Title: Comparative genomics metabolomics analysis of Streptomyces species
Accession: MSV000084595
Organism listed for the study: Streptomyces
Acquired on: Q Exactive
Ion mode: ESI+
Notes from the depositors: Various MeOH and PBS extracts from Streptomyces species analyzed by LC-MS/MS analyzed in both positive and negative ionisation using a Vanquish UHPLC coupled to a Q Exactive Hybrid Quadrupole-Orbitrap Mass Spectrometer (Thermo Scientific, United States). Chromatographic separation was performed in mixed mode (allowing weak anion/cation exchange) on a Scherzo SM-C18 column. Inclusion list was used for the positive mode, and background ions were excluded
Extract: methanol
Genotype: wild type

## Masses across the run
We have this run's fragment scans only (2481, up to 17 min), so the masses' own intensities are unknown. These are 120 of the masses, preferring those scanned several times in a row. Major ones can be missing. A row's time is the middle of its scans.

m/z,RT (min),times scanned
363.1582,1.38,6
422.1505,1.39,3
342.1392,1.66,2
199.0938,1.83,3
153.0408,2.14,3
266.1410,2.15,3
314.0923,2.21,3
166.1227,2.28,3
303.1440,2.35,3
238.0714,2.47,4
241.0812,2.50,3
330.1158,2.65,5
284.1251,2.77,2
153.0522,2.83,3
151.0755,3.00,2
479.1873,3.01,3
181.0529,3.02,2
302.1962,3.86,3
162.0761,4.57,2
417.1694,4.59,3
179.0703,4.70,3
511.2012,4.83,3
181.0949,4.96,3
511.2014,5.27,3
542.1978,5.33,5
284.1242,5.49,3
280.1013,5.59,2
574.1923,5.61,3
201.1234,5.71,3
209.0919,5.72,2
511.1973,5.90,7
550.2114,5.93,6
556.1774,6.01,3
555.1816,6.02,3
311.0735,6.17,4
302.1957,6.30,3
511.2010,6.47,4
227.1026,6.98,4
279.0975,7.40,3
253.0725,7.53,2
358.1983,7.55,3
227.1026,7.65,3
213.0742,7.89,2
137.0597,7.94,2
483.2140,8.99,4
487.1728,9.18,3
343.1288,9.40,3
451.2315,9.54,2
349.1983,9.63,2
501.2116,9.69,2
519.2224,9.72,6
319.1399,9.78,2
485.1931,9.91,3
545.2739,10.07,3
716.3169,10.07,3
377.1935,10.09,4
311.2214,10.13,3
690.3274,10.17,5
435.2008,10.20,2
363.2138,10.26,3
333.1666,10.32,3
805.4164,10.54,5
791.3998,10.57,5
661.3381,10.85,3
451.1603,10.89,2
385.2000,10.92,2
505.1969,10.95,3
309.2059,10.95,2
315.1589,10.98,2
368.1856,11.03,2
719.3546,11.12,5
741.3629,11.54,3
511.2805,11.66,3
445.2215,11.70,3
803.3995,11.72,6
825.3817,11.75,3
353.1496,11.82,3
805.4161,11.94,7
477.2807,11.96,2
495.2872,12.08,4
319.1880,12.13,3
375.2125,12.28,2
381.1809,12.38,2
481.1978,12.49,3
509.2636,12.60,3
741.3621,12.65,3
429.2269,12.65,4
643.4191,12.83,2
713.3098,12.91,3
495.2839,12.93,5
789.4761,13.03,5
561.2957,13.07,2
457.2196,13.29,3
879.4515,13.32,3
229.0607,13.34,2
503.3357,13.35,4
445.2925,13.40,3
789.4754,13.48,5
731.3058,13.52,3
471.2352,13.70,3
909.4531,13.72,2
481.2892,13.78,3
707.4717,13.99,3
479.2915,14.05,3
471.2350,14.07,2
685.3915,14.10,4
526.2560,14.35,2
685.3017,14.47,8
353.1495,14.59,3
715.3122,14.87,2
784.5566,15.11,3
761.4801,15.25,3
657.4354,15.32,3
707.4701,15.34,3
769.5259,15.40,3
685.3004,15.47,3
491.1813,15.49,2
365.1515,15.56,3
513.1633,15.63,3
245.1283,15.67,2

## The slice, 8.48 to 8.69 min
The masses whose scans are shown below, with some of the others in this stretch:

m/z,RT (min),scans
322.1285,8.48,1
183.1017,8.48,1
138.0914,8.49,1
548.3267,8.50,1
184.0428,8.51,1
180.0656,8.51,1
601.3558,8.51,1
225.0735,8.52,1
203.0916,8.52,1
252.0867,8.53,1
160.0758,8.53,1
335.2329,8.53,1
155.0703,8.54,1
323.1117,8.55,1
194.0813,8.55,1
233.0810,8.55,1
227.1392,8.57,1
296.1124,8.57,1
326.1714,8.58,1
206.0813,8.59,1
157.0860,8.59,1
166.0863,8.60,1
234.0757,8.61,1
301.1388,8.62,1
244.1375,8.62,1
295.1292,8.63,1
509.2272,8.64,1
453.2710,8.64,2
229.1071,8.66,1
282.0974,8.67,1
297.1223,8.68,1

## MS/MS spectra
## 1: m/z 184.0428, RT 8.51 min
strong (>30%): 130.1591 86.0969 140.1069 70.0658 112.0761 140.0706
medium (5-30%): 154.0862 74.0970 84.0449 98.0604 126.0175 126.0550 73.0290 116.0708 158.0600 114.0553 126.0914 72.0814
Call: Small ions: 126.0550 C6H8NO2+, 112.0761 C6H10NO+, 98.0604 C5H8NO+, 84.0449 C4H6NO+. Commonly read as 84.0449 (glutamate or glutamine fragment), though other structures fit. Formula: undetermined. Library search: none.

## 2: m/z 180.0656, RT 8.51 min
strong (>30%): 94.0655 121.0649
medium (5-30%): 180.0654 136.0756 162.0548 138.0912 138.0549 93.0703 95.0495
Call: Tentative: 4-Acetamidobenzoic acid (C9H9NO3, [M+H]+), CC(=O)Nc1ccc(C(=O)O)cc1, or a close isomer.
Annotated peaks:
- 94.0655 C6H8N+ loss of C3H2O3
- 136.0756 C8H10NO+ loss of CO2
- 138.0549 C7H8NO2+ loss of C2H2O
- 162.0548 C9H8NO2+ loss of H2O
- 180.0654 precursor

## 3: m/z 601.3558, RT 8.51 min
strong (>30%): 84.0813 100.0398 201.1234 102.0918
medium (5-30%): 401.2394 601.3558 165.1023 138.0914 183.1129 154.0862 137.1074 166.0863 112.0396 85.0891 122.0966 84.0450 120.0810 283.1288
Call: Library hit: deferrioxamine E; C27H48N6O9; [M+H]+; O=C1CCC(=O)N(O)CCCCCNC(=O)CCC(=O)N(O)CCCCCNC(=O)CCC(=O)N(O)CCCCCN1. Isomers are not excluded.
Annotated peaks:
- 84.0450 C4H6NO+
- 84.0813 C5H10N+
- 100.0398 C4H6NO2+
- 102.0918 C5H12NO+
- 112.0396 C5H6NO2+
- 120.0810 C8H10N+
- 122.0966 C8H12N+
- 137.1074 C8H13N2+
- 138.0914 C8H12NO+
- 154.0862 C8H12NO2+
- 165.1023 C9H13N2O+
- 166.0863 C9H12NO2+
- 183.1129 C9H15N2O2+
- 201.1234 C9H17N2O3+
- 283.1288 C13H19N2O5+
- 401.2394 C18H33N4O6+
- 601.3558 precursor

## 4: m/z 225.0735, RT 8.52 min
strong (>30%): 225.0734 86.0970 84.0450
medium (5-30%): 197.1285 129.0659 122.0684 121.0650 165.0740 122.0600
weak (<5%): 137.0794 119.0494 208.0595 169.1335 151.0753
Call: Small ions: 129.0659 C5H9N2O2+, 122.0600 C7H8NO+, 84.0450 C4H6NO+. Commonly read as 84.0450 (glutamate or glutamine fragment), though other structures fit. Formula: undetermined. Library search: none.

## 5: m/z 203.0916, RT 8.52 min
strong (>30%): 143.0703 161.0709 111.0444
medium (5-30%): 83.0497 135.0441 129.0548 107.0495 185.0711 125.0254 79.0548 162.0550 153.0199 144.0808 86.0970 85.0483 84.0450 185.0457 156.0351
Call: Precursor loses C2H4O2 to 143.0703. Small ions: 161.0709 C9H9N2O+, 143.0703 C7H11O3+, 129.0548 C6H9O3+, 111.0444 C6H7O2+, 84.0450 C4H6NO+, 83.0497 C5H7O+. Formula: undetermined. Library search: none.

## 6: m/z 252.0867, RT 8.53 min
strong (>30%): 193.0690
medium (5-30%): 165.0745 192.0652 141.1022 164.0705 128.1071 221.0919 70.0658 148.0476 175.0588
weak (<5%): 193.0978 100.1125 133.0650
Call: The ion is C12H14NO5+. This scan alone may not settle the call. Some main peaks are unassigned, so the spectrum may be mixed.

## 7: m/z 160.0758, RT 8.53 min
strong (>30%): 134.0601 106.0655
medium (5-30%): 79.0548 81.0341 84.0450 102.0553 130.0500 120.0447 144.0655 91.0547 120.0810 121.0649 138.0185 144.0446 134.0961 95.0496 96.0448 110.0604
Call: The ion is C10H10NO+.
Annotated peaks:
- 79.0548 C6H7+ loss of C4H3NO
- 81.0341 C5H5O+ loss of C5H5N
- 84.0450 C4H6NO+ loss of C6H4
- 91.0547 C7H7+ loss of C3H3NO
- 95.0496 C6H7O+ loss of C4H3N
- 96.0448 C5H6NO+ loss of C5H4
- 106.0655 C7H8N+ loss of C3H2O
- 110.0604 C6H8NO+ loss of C4H2
- 120.0447 C7H6NO+ loss of C3H4
- 121.0649 C8H9O+ loss of C2HN
- 134.0601 C8H8NO+ loss of C2H2
- 144.0446 C9H6NO+ loss of CH4

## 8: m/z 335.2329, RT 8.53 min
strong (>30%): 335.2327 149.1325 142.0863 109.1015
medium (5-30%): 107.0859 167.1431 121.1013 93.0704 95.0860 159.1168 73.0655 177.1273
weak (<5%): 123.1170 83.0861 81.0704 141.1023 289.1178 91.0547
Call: Likely formula C19H30N2O3 ([M+H]+, ion C19H31N2O3+).
Annotated peaks:
- 73.0655 C4H9O+
- 81.0704 C6H9+
- 83.0861 C6H11+
- 91.0547 C7H7+
- 93.0704 C7H9+
- 95.0860 C7H11+
- 107.0859 C8H11+
- 109.1015 C8H13+
- 121.1013 C9H13+
- 123.1170 C9H15+
- 141.1023 C7H13N2O+
- 142.0863 C7H12NO2+
- 149.1325 C11H17+
- 159.1168 C12H15+
- 167.1431 C11H19O+
- 177.1273 C12H17O+
- 335.2327 precursor

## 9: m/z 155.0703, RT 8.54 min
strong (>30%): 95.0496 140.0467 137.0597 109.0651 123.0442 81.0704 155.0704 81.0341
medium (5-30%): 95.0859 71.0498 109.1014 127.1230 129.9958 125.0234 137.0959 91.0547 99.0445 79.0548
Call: Ion C8H11O3+; neutral C8H10O3, RDBE 4; structure open.
Annotated peaks:
- 71.0498 C4H7O+ loss of C4H4O2
- 79.0548 C6H7+ loss of C2H4O3
- 81.0341 C5H5O+ loss of C3H6O2
- 81.0704 C6H9+ loss of C2H2O3
- 91.0547 C7H7+ loss of CH2O2 + H2O
- 95.0496 C6H7O+ loss of C2H4O2
- 99.0445 C5H7O2+ loss of C3H4O
- 109.0651 C7H9O+ loss of CH2O2
- 123.0442 C7H7O2+ loss of CH4O
- 125.0234 C6H5O3+ loss of C2H6
- 137.0597 C8H9O2+ loss of H2O
- 140.0467 C7H8O3+•
- 155.0704 precursor

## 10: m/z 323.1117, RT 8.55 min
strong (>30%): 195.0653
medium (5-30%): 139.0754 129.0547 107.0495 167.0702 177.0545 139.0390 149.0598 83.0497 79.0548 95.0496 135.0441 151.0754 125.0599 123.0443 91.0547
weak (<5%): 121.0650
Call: Precursor loses C6H10O4 to 177.0545. Ranked ion formulas (unconfirmed): C16H19O7+, score 0.85. Assuming C16H19O7+: fragments: 195.0653 C10H11O4+, 177.0545 C10H9O3+, 167.0702 C9H11O3+, 151.0754 C9H11O2+, 149.0598 C9H9O2+, 139.0754 C8H11O2+, 139.0390 C7H7O3+, 135.0441 C8H7O2+, 129.0547 C6H9O3+, 125.0599 C7H9O2+, 123.0443 C7H7O2+, 121.0650 C8H9O+, 107.0495 C7H7O+, 95.0496 C6H7O+, 91.0547 C7H7+, 83.0497 C5H7O+, 79.0548 C6H7+. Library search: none.

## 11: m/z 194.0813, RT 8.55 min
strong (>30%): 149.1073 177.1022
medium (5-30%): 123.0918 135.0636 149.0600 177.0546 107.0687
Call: Tentative composition C10H12NO3+. Some main peaks are unassigned, so the spectrum may be mixed.

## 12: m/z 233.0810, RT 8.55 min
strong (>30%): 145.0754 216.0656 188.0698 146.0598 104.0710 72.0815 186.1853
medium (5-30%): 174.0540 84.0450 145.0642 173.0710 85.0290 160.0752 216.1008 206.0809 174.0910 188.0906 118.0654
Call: Small ions: 104.0710 C4H10NO2+, 85.0290 C4H5O2+, 84.0450 C4H6NO+. Commonly read as 84.0450 (glutamate or glutamine fragment), though other structures fit. Formula: undetermined. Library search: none.

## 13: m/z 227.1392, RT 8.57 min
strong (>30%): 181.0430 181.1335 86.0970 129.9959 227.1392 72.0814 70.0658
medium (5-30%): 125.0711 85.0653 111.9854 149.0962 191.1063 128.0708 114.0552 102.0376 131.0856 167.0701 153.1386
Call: Tentative composition C11H19N2O3+.
Annotated peaks:
- 70.0658 C4H8N+
- 72.0814 C4H10N+
- 85.0653 C5H9O+
- 86.0970 C5H12N+
- 114.0552 C5H8NO2+
- 125.0711 C6H9N2O+
- 128.0708 C6H10NO2+ loss of C5H9NO
- 131.0856 C10H11+
- 149.0962 C10H13O+ loss of CH6N2O2
- 153.1386 C9H17N2+ loss of C2H2O3
- 167.0701 C9H11O3+ loss of C2H8N2
- 181.1335 C10H17N2O+ loss of CH2O2
- 227.1392 precursor

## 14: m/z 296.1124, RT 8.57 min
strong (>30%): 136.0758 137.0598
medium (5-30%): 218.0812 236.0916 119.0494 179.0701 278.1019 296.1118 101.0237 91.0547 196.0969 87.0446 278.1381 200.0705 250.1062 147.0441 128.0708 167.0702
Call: Likely formula C14H17NO6 ([M+H]+, ion C14H18NO6+).
Annotated peaks:
- 87.0446 C4H7O2+
- 91.0547 C7H7+
- 101.0237 C4H5O3+
- 119.0494 C8H7O+
- 128.0708 C6H10NO2+
- 136.0758 C8H10NO+
- 137.0598 C8H9O2+
- 147.0441 C9H7O2+
- 167.0702 C9H11O3+
- 179.0701 C10H11O3+
- 196.0969 C10H14NO3+
- 200.0705 C12H10NO2+
- 218.0812 C12H12NO3+ loss of C2H6O3
- 236.0916 C12H14NO4+ loss of C2H4O2
- 278.1019 C14H16NO5+ loss of H2O
- 296.1118 precursor
Ranked candidates for C14H17NO6 [M+H]+:
- COC(=O)C(Cc1ccc(O)cc1)NC(=O)CCC(=O)O (in silico) (5%)
- O=C(O)CCCC(=O)NC(Cc1ccc(O)cc1)C(=O)O (in silico) (5%)
- none of these (90%)

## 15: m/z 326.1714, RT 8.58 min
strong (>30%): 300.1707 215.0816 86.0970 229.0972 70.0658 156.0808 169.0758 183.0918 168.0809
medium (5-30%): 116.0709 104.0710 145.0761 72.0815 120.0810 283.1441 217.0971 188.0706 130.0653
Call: Small ions: 156.0808 C11H10N+, 145.0761 C9H9N2+, 130.0653 C9H8N+, 120.0810 C8H10N+, 116.0709 C5H10NO2+, 104.0710 C4H10NO2+, 86.0970 C5H12N+. Commonly read as 130.0653 (indole methylene), 120.0810 (phenylalanine immonium), 86.0970 (leucine or isoleucine immonium), though other structures fit. Formula: undetermined. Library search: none.

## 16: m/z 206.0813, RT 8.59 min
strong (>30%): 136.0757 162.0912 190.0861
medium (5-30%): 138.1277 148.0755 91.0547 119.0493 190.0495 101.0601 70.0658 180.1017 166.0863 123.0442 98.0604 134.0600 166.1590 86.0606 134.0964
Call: Likely formula C11H11NO3 ([M+H]+, ion C11H12NO3+).
Annotated peaks:
- 70.0658 C4H8N+
- 86.0606 C4H8NO+
- 91.0547 C7H7+
- 98.0604 C5H8NO+
- 101.0601 C5H9O2+
- 119.0493 C8H7O+ loss of C3H5NO2
- 123.0442 C7H7O2+ loss of C4H5NO
- 134.0600 C8H8NO+ loss of C3H4O2
- 134.0964 C9H12N+ loss of C2O3
- 136.0757 C8H10NO+ loss of C3H2O2
- 148.0755 C9H10NO+ loss of C2H2O2
- 162.0912 C10H12NO+ loss of CO2
- 190.0495 C10H8NO3+ loss of CH4

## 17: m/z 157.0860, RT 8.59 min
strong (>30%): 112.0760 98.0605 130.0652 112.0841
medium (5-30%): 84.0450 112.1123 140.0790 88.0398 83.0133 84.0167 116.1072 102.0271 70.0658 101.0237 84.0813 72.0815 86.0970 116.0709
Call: Precursor loses C4H8 to 101.0237. Small ions: 116.0709 C5H10NO2+, 112.0760 C6H10NO+, 101.0237 C4H5O3+, 98.0605 C5H8NO+, 88.0398 C3H6NO2+, 84.0813 C5H10N+, 84.0450 C4H6NO+, 83.0133 C4H3O2+. Commonly read as 84.0450 (glutamate or glutamine fragment), though other structures fit. Formula: undetermined. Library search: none.

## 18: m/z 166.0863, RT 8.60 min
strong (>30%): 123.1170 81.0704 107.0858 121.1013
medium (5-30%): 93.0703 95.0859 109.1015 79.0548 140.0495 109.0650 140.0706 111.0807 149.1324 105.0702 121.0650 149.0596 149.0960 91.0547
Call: The ion is C9H12NO2+. Possibly formed in the source.
Annotated peaks:
- 79.0548 C6H7+ loss of C3H5NO2
- 81.0704 C6H9+ loss of C3H3NO2
- 91.0547 C7H7+ loss of C2H5NO2
- 93.0703 C7H9+ loss of C2H3NO2
- 95.0859 C7H11+ loss of C2HNO2
- 105.0702 C8H9+ loss of CH3NO2
- 107.0858 C8H11+ loss of CHNO2
- 109.0650 C7H9O+ loss of C2H3NO
- 111.0807 C7H11O+ loss of C2HNO
- 121.0650 C8H9O+ loss of CH3NO
- 140.0706 C7H10NO2+ loss of C2H2
- 149.0596 C9H9O2+ loss of NH3

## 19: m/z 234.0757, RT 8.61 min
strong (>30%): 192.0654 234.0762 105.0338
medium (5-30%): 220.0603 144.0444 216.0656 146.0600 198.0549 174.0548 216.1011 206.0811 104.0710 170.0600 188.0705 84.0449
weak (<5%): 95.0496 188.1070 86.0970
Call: Likely formula C12H11NO4 ([M+H]+, ion C12H12NO4+).
Annotated peaks:
- 84.0449 C4H6NO+
- 95.0496 C6H7O+
- 105.0338 C7H5O+
- 144.0444 C9H6NO+ loss of C3H6O3
- 146.0600 C9H8NO+ loss of C3H4O3
- 170.0600 C11H8NO+ loss of CH2O2 + H2O
- 174.0548 C10H8NO2+ loss of C2H4O2
- 188.0705 C11H10NO2+ loss of CH2O2
- 192.0654 C10H10NO3+ loss of C2H2O
- 198.0549 C12H8NO2+ loss of 2 H2O
- 206.0811 C11H12NO3+ loss of CO
- 216.0656 C12H10NO3+ loss of H2O
- 220.0603 C11H10NO4+ loss of CH2
- 234.0762 precursor

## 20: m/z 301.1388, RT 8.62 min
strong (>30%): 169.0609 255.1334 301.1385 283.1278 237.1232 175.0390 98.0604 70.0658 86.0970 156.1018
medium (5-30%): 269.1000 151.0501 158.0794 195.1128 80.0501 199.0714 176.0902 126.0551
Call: Likely formula C13H20N2O6 ([M+H]+, ion C13H21N2O6+). This scan alone may not settle the call.
Annotated peaks:
- 70.0658 C4H8N+
- 80.0501 C5H6N+
- 86.0970 C5H12N+
- 98.0604 C5H8NO+
- 126.0551 C6H8NO2+
- 151.0501 C7H7N2O2+
- 156.1018 C8H14NO2+
- 169.0609 C7H9N2O3+
- 175.0390 C10H7O3+
- 195.1128 C10H15N2O2+
- 199.0714 C8H11N2O4+
- 237.1232 C12H17N2O3+ loss of CH2O2 + H2O
- 255.1334 C12H19N2O4+ loss of CH2O2
- 301.1385 precursor
Ranked candidates for C13H20N2O6 [M+H]+:
- CCC(C)C(NC(=O)C(=O)O)C(=O)N1CCCC1C(=O)O (in silico) (6%)
- CC(C)CC(NC(=O)C(=O)O)C(=O)N1CCCC1C(=O)O (in silico) (4%)
- none of these (90%)

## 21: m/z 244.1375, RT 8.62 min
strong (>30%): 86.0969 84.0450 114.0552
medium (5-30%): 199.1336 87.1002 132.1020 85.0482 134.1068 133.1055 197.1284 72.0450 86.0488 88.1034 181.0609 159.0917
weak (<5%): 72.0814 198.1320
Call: Likely formula C11H18N2O4 ([M+H]+, ion C11H19N2O4+). The selected precursor is its M+1 isotope peak.

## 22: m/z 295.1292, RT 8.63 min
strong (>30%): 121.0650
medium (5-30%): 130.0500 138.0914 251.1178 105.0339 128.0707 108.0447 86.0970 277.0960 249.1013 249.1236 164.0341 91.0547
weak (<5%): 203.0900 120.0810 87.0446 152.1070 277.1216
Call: Likely formula C14H18N2O5 ([M+H]+, ion C14H19N2O5+).
Annotated peaks:
- 86.0970 C5H12N+
- 87.0446 C4H7O2+
- 91.0547 C7H7+
- 105.0339 C7H5O+
- 108.0447 C6H6NO+
- 120.0810 C8H10N+
- 121.0650 C8H9O+
- 128.0707 C6H10NO2+
- 130.0500 C5H8NO3+
- 138.0914 C8H12NO+
- 152.1070 C9H14NO+
- 164.0341 C8H6NO3+
- 249.1236 C13H17N2O3+ loss of CH2O2

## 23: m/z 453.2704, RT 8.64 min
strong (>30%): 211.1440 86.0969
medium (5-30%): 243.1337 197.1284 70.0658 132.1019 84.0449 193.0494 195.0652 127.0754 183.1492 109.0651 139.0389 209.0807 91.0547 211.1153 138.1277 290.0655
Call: Likely formula C22H36N4O6 ([M+H]+, ion C22H37N4O6+).
Annotated peaks:
- 70.0658 C4H8N+
- 84.0449 C4H6NO+
- 86.0969 C5H12N+
- 91.0547 C7H7+
- 109.0651 C7H9O+
- 127.0754 C7H11O2+
- 132.1019 C6H14NO2+
- 138.1277 C9H16N+
- 139.0389 C7H7O3+
- 183.1492 C10H19N2O+
- 193.0494 C10H9O4+
- 195.0652 C10H11O4+
- 197.1284 C10H17N2O2+
- 209.0807 C11H13O4+
- 211.1440 C11H19N2O2+
- 243.1337 C11H19N2O4+

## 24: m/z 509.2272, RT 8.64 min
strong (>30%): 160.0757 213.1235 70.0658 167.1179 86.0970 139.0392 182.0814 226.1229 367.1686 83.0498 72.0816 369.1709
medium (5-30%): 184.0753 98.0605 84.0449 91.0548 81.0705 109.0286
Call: Small ions: 167.1179 C9H15N2O+, 160.0757 C10H10NO+, 139.0392 C7H7O3+, 109.0286 C6H5O2+, 98.0605 C5H8NO+, 91.0548 C7H7+, 86.0970 C5H12N+, 84.0449 C4H6NO+, 81.0705 C6H9+. Commonly read as 91.0548 (benzyl or tropylium), 84.0449 (glutamate or glutamine fragment), though other structures fit. Formula: undetermined. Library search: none.

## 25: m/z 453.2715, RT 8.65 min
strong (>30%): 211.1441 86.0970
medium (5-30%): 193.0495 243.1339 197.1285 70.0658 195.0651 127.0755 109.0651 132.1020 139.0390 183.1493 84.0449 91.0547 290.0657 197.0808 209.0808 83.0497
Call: Likely formula C22H36N4O6 ([M+H]+, ion C22H37N4O6+).
Annotated peaks:
- 70.0658 C4H8N+
- 83.0497 C5H7O+
- 84.0449 C4H6NO+
- 86.0970 C5H12N+
- 91.0547 C7H7+
- 109.0651 C7H9O+
- 127.0755 C7H11O2+
- 132.1020 C6H14NO2+
- 139.0390 C7H7O3+
- 183.1493 C10H19N2O+
- 193.0495 C10H9O4+
- 195.0651 C10H11O4+
- 197.0808 C10H13O4+
- 197.1285 C10H17N2O2+
- 209.0808 C11H13O4+
- 211.1441 C11H19N2O2+
- 243.1339 C11H19N2O4+

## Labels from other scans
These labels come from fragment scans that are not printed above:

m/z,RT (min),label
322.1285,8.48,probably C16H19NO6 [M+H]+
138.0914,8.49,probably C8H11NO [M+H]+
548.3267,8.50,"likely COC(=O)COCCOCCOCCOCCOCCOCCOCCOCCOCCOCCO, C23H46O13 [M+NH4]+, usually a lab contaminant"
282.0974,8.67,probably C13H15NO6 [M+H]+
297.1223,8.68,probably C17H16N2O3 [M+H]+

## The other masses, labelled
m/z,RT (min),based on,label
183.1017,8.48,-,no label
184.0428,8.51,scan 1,no label
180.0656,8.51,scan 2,"tentatively 4-Acetamidobenzoic acid or an isomer, C9H9NO3 [M+H]+"
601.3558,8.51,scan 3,"putatively deferrioxamine E, C27H48N6O9 [M+H]+"
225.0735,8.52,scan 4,no label
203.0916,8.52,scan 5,no label
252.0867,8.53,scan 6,probably C12H14NO5+ (the spectrum may be mixed)
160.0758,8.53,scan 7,C10H10NO+
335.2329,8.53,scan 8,probably C19H30N2O3 [M+H]+
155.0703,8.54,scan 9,C8H11O3+
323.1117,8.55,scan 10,no label
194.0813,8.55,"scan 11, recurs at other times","tentatively C10H12NO3+ (the spectrum may be mixed) (perhaps background, or a peak's tail)"
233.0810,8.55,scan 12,no label
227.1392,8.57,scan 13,tentatively C11H19N2O3+
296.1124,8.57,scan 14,probably C14H17NO6 [M+H]+
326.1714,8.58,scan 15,no label
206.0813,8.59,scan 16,probably C11H11NO3 [M+H]+
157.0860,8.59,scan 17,no label
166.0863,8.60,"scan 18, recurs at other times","C9H12NO2+ (perhaps background, or a peak's tail)"
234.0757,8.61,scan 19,probably C12H11NO4 [M+H]+
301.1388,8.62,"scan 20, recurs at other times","probably C13H20N2O6 [M+H]+ (perhaps background, or a peak's tail)"
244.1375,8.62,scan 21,perhaps an isotope peak of C11H19N2O4+
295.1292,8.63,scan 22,probably C14H18N2O5 [M+H]+
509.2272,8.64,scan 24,no label
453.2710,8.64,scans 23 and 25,probably C22H36N4O6 [M+H]+
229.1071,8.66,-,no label